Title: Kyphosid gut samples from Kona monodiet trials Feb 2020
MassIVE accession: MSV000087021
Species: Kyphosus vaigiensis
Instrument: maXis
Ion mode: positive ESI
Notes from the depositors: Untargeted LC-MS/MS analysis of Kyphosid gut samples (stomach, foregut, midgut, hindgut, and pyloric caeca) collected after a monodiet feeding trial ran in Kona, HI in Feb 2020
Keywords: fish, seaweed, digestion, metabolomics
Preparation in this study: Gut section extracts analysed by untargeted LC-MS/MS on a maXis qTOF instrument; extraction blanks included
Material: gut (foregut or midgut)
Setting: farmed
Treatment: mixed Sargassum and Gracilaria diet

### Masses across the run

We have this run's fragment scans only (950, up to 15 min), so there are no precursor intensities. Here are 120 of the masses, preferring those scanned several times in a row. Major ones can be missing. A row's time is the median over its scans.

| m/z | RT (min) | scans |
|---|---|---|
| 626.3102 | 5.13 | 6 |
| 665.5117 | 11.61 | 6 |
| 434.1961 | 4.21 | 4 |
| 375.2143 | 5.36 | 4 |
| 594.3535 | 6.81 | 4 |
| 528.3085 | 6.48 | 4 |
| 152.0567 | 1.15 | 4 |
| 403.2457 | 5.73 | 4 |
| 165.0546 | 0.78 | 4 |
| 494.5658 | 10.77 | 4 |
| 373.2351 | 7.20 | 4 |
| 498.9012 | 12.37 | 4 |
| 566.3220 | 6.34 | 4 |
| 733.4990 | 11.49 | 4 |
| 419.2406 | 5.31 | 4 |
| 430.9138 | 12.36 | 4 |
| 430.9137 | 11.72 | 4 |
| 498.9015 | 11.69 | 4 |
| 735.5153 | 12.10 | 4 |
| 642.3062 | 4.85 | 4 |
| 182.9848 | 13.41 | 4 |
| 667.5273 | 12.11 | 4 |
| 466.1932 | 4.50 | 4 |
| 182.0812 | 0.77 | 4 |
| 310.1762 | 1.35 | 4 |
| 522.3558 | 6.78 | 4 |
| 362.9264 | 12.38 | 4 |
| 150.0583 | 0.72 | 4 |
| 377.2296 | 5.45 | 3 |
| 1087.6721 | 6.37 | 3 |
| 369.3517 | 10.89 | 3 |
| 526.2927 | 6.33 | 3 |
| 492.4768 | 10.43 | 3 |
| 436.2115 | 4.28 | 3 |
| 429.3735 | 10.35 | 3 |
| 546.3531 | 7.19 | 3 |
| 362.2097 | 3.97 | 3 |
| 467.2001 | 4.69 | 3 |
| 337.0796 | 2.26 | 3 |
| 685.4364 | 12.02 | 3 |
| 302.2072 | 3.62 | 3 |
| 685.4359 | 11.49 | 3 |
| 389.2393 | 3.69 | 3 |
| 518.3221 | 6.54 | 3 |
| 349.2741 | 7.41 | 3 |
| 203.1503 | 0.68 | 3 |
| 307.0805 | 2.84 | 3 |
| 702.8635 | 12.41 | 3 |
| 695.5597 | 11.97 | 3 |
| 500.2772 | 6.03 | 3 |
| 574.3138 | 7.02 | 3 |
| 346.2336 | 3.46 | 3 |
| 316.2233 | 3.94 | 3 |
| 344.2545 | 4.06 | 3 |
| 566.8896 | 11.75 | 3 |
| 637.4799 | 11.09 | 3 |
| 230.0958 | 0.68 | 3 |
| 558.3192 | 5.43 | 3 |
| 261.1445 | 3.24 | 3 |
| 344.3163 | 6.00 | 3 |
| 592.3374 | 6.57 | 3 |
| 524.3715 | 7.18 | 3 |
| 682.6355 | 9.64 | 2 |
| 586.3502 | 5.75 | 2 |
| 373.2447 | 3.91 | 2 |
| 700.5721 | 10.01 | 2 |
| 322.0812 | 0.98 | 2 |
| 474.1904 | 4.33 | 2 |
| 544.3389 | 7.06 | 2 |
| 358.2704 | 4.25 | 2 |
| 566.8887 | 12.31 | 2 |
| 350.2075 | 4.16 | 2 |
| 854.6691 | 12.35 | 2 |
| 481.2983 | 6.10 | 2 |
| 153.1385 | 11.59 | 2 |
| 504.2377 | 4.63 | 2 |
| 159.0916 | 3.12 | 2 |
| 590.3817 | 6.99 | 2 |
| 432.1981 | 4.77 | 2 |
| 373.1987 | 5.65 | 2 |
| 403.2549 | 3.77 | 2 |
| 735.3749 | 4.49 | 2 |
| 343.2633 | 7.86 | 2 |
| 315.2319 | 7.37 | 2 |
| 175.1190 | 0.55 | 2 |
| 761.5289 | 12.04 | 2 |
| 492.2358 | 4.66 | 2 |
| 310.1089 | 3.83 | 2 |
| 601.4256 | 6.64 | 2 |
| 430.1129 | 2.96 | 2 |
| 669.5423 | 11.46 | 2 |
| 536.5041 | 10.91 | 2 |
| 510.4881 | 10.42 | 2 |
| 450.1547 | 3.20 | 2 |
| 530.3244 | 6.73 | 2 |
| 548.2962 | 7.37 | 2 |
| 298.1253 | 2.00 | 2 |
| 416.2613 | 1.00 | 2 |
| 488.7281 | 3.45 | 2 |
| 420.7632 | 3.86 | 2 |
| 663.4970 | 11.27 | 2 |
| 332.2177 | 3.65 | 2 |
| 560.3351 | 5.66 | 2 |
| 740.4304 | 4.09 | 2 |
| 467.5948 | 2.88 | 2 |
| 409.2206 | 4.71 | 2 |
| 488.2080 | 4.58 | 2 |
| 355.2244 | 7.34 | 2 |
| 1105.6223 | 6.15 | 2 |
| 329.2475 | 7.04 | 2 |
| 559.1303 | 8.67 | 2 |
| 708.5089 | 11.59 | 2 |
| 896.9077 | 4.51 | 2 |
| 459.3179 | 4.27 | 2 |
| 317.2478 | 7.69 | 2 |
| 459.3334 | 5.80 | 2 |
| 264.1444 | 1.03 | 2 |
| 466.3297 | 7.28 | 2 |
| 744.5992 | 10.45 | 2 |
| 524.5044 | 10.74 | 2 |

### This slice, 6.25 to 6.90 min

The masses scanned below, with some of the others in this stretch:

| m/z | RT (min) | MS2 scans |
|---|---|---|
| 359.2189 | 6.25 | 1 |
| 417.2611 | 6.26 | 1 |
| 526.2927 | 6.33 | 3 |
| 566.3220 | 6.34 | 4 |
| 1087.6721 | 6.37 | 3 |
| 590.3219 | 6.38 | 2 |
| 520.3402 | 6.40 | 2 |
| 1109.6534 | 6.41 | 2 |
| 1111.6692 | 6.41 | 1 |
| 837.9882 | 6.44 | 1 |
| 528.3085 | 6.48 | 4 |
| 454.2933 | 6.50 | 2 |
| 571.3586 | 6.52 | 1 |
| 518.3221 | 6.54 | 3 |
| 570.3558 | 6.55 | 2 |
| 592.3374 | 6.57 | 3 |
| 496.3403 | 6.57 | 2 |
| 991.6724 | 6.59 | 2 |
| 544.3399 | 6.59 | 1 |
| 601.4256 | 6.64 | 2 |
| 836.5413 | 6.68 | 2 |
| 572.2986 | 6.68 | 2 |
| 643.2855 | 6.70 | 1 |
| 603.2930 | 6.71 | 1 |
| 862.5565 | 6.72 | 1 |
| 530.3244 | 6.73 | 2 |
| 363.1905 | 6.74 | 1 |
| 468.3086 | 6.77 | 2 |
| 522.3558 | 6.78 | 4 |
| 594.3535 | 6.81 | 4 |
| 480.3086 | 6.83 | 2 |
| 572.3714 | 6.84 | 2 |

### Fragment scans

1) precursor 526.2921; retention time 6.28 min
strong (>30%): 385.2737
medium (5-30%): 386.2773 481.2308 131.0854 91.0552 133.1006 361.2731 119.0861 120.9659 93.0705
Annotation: Ion formula C27H45NO7P+; adduct and structure open.
Fragment ions: 385.2737 = C25H37O3+ (C2H8NO4P lost); 361.2731 = C23H37O3+ (C4H8NO4P lost); 133.1006 = C10H13+; 131.0854 = C10H11+; 119.0861 = C9H11+; 93.0705 = C7H9+; 91.0552 = C7H7+

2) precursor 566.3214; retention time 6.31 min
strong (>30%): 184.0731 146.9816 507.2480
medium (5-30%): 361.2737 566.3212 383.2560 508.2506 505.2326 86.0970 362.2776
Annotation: Ion formula C28H50NNaO7P+; adduct and structure open.
Fragment ions: 566.3212 = precursor; 507.2480 = C25H41NaO7P+ (C3H9N lost); 361.2737 = C23H37O3+; 146.9816 = C2H5NaO4P+; 86.0970 = C5H12N+

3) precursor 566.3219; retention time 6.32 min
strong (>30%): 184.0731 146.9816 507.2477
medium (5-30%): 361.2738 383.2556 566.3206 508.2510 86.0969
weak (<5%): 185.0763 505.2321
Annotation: Ion formula C28H50NNaO7P+; adduct and structure open.
Fragment ions: 566.3206 = precursor; 507.2477 = C25H41NaO7P+ (C3H9N lost); 361.2738 = C23H37O3+; 146.9816 = C2H5NaO4P+; 86.0969 = C5H12N+

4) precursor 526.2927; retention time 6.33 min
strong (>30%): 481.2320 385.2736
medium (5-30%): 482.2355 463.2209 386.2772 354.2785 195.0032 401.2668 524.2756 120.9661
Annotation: Fragments are those of a lysophosphatidylethanolamine. Mass fits LPE 22:6, C27H44NO7P, as [M+H]+. The chain is known only by its carbons and double bonds.
Fragment ions: 385.2736 = C25H37O3+ (C2H8NO4P lost); 354.2785 = C24H36NO+ (C3H9O6P lost)

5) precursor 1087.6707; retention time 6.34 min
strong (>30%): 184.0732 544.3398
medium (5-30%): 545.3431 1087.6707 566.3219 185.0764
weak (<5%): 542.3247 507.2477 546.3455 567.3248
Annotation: Ion formula C56H101N2O14P2+; adduct and structure open.
Fragment ions: 1087.6707 = precursor; 184.0732 = C5H15NO4P+

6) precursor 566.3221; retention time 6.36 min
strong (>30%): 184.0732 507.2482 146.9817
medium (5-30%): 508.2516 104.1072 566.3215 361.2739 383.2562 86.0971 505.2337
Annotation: Ion formula C28H50NNaO7P+; adduct and structure open.
Fragment ions: 566.3215 = precursor; 507.2482 = C25H41NaO7P+ (C3H9N lost); 361.2739 = C23H37O3+; 146.9817 = C2H5NaO4P+; 104.1072 = C5H14NO+; 86.0971 = C5H12N+

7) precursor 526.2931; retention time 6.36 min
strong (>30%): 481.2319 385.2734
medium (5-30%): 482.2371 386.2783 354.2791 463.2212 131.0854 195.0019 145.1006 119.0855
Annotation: Ion formula probably C27H45NO7P+.

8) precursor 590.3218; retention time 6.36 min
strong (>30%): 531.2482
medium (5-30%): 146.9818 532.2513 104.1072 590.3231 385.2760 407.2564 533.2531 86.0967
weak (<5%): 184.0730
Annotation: A weak lead: LPC 22:6, C30H50NO7P, [M+Na]+.
Fragment ions: 590.3231 = precursor; 531.2482 = C27H41NaO7P+ (C3H9N lost); 385.2760 = C28H35N+•; 146.9818 = C2H5NaO4P+; 104.1072 = C5H14NO+; 86.0967 = C5H12N+

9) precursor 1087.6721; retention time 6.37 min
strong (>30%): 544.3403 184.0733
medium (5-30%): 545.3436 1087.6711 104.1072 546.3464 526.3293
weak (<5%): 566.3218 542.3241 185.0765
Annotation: Ion formula C56H101N2O14P2+; adduct and structure open. Some main peaks are unassigned, so the spectrum may be mixed.

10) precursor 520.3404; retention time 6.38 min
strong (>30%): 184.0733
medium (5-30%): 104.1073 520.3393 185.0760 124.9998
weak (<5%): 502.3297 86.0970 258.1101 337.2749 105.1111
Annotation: Fragments are those of a lysophosphatidylcholine. Mass fits LPC 18:2, C26H50NO7P, as [M+H]+. Double-bond position and branching are not determined.
Fragment ions: 520.3393 = precursor; 502.3297 = C26H49NO6P+ (H2O lost); 184.0733 = C5H15NO4P+; 124.9998 = C2H6O4P+; 104.1073 = C5H14NO+; 86.0970 = C5H12N+

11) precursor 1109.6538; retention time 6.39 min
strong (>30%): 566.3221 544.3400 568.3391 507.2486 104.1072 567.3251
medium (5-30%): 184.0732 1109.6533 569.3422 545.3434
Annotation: Ion formula probably C56H100N2NaO14P2+. Some main peaks are unassigned, so the spectrum may be mixed.

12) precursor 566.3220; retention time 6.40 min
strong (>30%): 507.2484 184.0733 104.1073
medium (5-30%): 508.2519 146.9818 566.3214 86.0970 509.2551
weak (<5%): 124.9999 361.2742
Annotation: Ion formula C28H50NNaO7P+; adduct and structure open.
Fragment ions: 566.3214 = precursor; 507.2484 = C25H41NaO7P+ (C3H9N lost); 361.2742 = C23H37O3+; 146.9818 = C2H5NaO4P+; 104.1073 = C5H14NO+; 86.0970 = C5H12N+

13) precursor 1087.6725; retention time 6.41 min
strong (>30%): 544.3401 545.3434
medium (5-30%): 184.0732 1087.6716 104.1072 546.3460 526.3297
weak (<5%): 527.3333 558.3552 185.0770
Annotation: Ion formula C56H101N2O14P2+; adduct and structure open. Some main peaks are unassigned, so the spectrum may be mixed.

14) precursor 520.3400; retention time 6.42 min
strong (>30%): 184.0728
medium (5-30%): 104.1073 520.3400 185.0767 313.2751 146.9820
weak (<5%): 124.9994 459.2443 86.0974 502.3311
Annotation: A weak lead: LPC 18:2, C26H50NO7P, [M+H]+.
Fragment ions: 520.3400 = precursor; 184.0728 = C5H15NO4P+; 124.9994 = C2H6O4P+; 104.1073 = C5H14NO+

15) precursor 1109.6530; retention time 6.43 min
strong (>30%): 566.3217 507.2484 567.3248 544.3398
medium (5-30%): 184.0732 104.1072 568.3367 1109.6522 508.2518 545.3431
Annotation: Ion formula probably C56H100N2NaO14P2+. Some main peaks are unassigned, so the spectrum may be mixed.

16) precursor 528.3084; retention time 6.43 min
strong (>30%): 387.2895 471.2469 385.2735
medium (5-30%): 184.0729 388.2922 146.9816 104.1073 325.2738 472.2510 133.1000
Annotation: Ion formula C27H47NO7P+; adduct and structure open. Class: Glycerophospholipids.
Fragment ions: 387.2895 = C25H39O3+ (C2H8NO4P lost); 385.2735 = C25H37O3+; 325.2738 = C20H37O3+; 184.0729 = C5H15NO4P+; 104.1073 = C5H14NO+

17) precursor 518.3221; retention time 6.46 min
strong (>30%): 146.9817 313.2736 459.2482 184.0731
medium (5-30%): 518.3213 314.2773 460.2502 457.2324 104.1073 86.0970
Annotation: [M+Na]+ of C24H50NO7P. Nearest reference: LPC 16:0; the fit is partial.
Fragment ions: 518.3213 = precursor; 459.2482 = C21H41NaO7P+ (C3H9N lost); 313.2736 = C19H37O3+; 146.9817 = C2H5NaO4P+; 104.1073 = C5H14NO+; 86.0970 = C5H12N+

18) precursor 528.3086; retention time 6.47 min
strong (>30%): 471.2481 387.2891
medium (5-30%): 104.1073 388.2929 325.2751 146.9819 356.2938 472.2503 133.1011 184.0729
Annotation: Ion formula C27H47NO7P+; adduct and structure open.

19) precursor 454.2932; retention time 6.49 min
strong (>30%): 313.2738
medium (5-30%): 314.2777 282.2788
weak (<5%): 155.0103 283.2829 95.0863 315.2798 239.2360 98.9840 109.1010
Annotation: [M+H]+ of LPE 16:0, C21H44NO7P (rule-based lipid annotation). Branching and the place of the chain on the backbone are not determined.
Fragment ions: 313.2738 = C19H37O3+ (C2H8NO4P lost); 282.2788 = C18H36NO+ (C3H9O6P lost); 155.0103 = C3H8O5P+

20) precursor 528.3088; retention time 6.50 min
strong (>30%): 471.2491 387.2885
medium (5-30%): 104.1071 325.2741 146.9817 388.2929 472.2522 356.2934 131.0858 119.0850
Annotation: Ion formula probably C27H47NO7P+.

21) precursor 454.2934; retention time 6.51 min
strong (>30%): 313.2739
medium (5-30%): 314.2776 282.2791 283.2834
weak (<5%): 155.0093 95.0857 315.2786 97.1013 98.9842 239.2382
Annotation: Fragments are those of a lysophosphatidylethanolamine. Mass fits LPE 16:0, C21H44NO7P, as [M+H]+. Branching and the place of the chain on the backbone are not determined.
Fragment ions: 313.2739 = C19H37O3+ (C2H8NO4P lost); 282.2791 = C18H36NO+ (C3H9O6P lost)

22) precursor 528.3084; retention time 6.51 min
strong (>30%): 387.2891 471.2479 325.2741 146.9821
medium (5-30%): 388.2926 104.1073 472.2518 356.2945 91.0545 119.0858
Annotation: Ion formula probably C27H47NO7P+.
Fragment ions: 387.2891 = C25H39O3+ (C2H8NO4P lost); 356.2945 = C24H38NO+ (C3H9O6P lost); 325.2741 = C20H37O3+; 119.0858 = C9H11+; 104.1073 = C5H14NO+; 91.0545 = C7H7+

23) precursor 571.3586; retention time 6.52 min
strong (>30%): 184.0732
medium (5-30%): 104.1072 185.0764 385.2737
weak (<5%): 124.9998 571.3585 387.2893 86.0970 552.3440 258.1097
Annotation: Likely the lipid LPC 22:5 (C30H52NO7P, [M+H]+). The selected precursor is its M+1 isotope peak.

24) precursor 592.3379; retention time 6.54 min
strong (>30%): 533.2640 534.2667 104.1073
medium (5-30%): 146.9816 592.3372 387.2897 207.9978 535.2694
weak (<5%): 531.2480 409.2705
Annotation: A weak lead: LPC 22:5, C30H52NO7P, [M+Na]+.
Fragment ions: 592.3372 = precursor; 533.2640 = C27H43NaO7P+ (C3H9N lost); 387.2897 = C25H39O3+; 207.9978 = C3H8NNaO6P+; 146.9816 = C2H5NaO4P+; 104.1073 = C5H14NO+

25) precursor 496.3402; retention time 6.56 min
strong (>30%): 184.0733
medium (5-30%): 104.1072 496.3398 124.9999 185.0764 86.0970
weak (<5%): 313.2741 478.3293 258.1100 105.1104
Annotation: Appears at about the same time as scan 17, and together they fit one molecule, C24H50NO7P, as [M+Na]+ there and [M+H]+ here. Lipid: LPC 16:0 (C24H50NO7P, [M+H]+). The spectrum gives chain length, not branching or attachment site.
Fragment ions: 496.3398 = precursor; 478.3293 = C24H49NO6P+ (H2O lost); 313.2741 = C19H37O3+ (C5H14NO4P lost); 184.0733 = C5H15NO4P+; 124.9999 = C2H6O4P+; 104.1072 = C5H14NO+; 86.0970 = C5H12N+

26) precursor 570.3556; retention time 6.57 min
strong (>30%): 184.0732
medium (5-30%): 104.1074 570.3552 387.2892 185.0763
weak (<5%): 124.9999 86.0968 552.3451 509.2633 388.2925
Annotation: Elutes with scan 24, and together they fit one molecule, C30H52NO7P, as [M+Na]+ there and [M+H]+ here. Fragments are those of a lysophosphatidylcholine. Mass fits LPC 22:5, C30H52NO7P, as [M+H]+.
Fragment ions: 570.3552 = precursor; 387.2892 = C25H39O3+ (C5H14NO4P lost); 184.0732 = C5H15NO4P+; 124.9999 = C2H6O4P+; 104.1074 = C5H14NO+

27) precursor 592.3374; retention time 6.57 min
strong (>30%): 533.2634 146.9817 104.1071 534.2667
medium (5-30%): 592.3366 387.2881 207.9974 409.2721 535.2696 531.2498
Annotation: Comes out with scan 26, and together they fit one molecule, C30H52NO7P, as [M+H]+ there and [M+Na]+ here. A weak lead: LPC 22:5, C30H52NO7P, [M+Na]+.
Fragment ions: 592.3366 = precursor; 533.2634 = C27H43NaO7P+ (C3H9N lost); 387.2881 = C23H40NaO3+; 207.9974 = C3H8NNaO6P+; 146.9817 = C2H5NaO4P+; 104.1071 = C5H14NO+

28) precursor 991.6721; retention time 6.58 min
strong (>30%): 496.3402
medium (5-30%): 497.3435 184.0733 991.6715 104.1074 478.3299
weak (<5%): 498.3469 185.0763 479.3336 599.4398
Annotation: Elutes with scan 25, and together they fit one molecule, C24H50NO7P, as [M+H]+ there and [2M+H]+ here. The ion is then C48H101N2O14P2+.
Fragment ions: 991.6715 = precursor; 496.3402 = C24H51NO7P+; 478.3299 = C24H49NO6P+; 184.0733 = C5H15NO4P+; 104.1074 = C5H14NO+

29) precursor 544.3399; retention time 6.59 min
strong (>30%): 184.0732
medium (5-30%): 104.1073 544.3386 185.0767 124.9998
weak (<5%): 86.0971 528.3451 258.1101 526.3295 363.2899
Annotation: lysophosphatidylcholine; LPC 20:4; C28H50NO7P; [M+H]+. The chain is known only by its carbons and double bonds.
Fragment ions: 544.3386 = precursor; 184.0732 = C5H15NO4P+; 124.9998 = C2H6O4P+; 104.1073 = C5H14NO+; 86.0971 = C5H12N+

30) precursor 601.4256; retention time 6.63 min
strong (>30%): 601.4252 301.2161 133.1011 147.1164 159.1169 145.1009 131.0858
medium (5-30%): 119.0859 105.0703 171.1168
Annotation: Ion formula C40H57O4+; adduct and structure open.
Fragment ions: 601.4252 = precursor; 301.2161 = C20H29O2+; 171.1168 = C13H15+; 159.1169 = C12H15+; 147.1164 = C11H15+; 145.1009 = C11H13+; 133.1011 = C10H13+; 131.0858 = C10H11+; 119.0859 = C9H11+; 105.0703 = C8H9+

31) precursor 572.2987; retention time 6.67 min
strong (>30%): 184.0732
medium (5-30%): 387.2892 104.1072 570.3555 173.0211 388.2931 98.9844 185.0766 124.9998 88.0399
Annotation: A weak lead: LPS 22:5, C28H46NO9P, [M+H]+.
Fragment ions: 387.2892 = C25H39O3+ (C3H8NO6P lost); 184.0732 = C5H15NO4P+; 173.0211 = C3H10O6P+; 124.9998 = C2H6O4P+; 104.1072 = C5H14NO+; 98.9844 = H4O4P+; 88.0399 = C3H6NO2+

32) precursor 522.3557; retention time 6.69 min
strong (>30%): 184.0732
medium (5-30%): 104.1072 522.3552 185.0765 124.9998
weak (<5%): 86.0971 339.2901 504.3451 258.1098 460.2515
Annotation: Level 3: LPC 18:1 | C26H52NO7P | [M+H]+. Double-bond position and branching are not determined.
Fragment ions: 522.3552 = precursor; 339.2901 = C21H39O3+ (C5H14NO4P lost); 184.0732 = C5H15NO4P+; 124.9998 = C2H6O4P+; 104.1072 = C5H14NO+; 86.0971 = C5H12N+

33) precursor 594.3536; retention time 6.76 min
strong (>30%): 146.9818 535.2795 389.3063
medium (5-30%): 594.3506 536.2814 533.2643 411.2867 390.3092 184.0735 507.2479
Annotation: Likely the lipid LPC 22:4 (C30H54NO7P, [M+Na]+).
Fragment ions: 594.3506 = precursor; 535.2795 = C27H45NaO7P+ (C3H9N lost); 507.2479 = C25H41NaO7P+ (C5H13N lost); 389.3063 = C25H41O3+; 146.9818 = C2H5NaO4P+

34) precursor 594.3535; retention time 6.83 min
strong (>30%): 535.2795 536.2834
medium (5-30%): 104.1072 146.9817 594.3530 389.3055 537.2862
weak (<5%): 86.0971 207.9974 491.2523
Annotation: A weak lead: LPC 22:4, C30H54NO7P, [M+Na]+.
Fragment ions: 594.3530 = precursor; 535.2795 = C27H45NaO7P+ (C3H9N lost); 389.3055 = C25H41O3+; 207.9974 = C3H8NNaO6P+; 146.9817 = C2H5NaO4P+; 104.1072 = C5H14NO+; 86.0971 = C5H12N+

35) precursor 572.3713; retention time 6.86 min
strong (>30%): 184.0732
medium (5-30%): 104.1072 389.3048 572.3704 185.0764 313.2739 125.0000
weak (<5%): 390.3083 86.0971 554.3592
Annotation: Comes out with scan 33, and together they fit one molecule, C30H54NO7P, as [M+Na]+ there and [M+H]+ here. Fragments are those of a lysophosphatidylcholine. Mass fits LPC 22:4, C30H54NO7P, as [M+H]+.
Fragment ions: 572.3704 = precursor; 389.3048 = C25H41O3+ (C5H14NO4P lost); 313.2739 = C19H37O3+; 184.0732 = C5H15NO4P+; 125.0000 = C2H6O4P+; 104.1072 = C5H14NO+; 86.0971 = C5H12N+

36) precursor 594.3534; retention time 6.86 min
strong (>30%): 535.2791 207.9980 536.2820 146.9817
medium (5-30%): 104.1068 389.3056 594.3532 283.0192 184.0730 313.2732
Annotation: A weak lead: LPC 22:4, C30H54NO7P, [M+Na]+.
Fragment ions: 594.3532 = precursor; 535.2791 = C27H45NaO7P+ (C3H9N lost); 389.3056 = C25H41O3+; 313.2732 = C19H37O3+; 207.9980 = C3H8NNaO6P+; 146.9817 = C2H5NaO4P+; 104.1068 = C5H14NO+

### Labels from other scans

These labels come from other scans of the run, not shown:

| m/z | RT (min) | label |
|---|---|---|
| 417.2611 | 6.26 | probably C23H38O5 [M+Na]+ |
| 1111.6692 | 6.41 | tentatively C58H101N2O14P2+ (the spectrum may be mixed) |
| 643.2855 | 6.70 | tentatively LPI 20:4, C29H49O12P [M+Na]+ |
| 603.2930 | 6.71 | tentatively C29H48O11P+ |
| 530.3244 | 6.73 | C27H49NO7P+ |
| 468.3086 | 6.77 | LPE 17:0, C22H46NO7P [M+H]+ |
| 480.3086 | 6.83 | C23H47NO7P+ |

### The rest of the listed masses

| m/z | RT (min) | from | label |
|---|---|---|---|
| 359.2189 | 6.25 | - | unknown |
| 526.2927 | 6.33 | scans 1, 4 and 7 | LPE 22:6, C27H44NO7P [M+H]+ |
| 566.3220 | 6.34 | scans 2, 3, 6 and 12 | C28H50NNaO7P+ |
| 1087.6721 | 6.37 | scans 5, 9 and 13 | C56H101N2O14P2+ |
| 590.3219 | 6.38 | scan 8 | tentatively LPC 22:6, C30H50NO7P [M+Na]+ |
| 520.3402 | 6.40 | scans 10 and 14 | LPC 18:2, C26H50NO7P [M+H]+ |
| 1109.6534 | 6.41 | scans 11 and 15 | tentatively C56H100N2NaO14P2+ (the spectrum may be mixed) |
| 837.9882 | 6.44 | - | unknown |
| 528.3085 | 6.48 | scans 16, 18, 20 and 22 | C27H47NO7P+ |
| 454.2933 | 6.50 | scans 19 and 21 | LPE 16:0, C21H44NO7P [M+H]+ |
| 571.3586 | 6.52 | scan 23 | perhaps an isotope peak of C30H53NO7P+ |
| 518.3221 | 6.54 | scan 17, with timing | probably [M+Na]+ of the molecule that gives 496.3403 (LPC 16:0) |
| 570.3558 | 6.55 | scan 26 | LPC 22:5, C30H52NO7P [M+H]+ |
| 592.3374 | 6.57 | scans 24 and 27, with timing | probably [M+Na]+ of the molecule that gives 570.3558 (LPC 22:5) |
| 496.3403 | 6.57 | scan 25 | LPC 16:0, C24H50NO7P [M+H]+ |
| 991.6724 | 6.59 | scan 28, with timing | probably [2M+H]+ of the molecule that gives 496.3403 (LPC 16:0) |
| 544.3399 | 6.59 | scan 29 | LPC 20:4, C28H50NO7P [M+H]+ |
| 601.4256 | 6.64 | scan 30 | C40H57O4+ |
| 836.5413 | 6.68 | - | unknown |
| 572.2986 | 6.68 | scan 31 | tentatively LPS 22:5, C28H46NO9P [M+H]+ |
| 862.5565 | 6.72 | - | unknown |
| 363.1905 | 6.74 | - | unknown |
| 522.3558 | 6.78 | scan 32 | LPC 18:1, C26H52NO7P [M+H]+ |
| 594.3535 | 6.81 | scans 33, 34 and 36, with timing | probably [M+Na]+ of the molecule that gives 572.3714 (LPC 22:4) |
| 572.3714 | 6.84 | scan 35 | LPC 22:4, C30H54NO7P [M+H]+ |

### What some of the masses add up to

- At 6.55 min, 2 masses probably come from one molecule, LPC 22:5 (C30H52NO7P): 570.3558 [M+H]+ and 592.3374 [M+Na]+.
- At 6.57 min, 3 masses probably come from one molecule, LPC 16:0 (C24H50NO7P): 496.3403 [M+H]+, 518.3221 [M+Na]+ and 991.6724 [2M+H]+.
- At 6.84 min, 2 masses probably come from one molecule, LPC 22:4 (C30H54NO7P): 572.3714 [M+H]+ and 594.3535 [M+Na]+.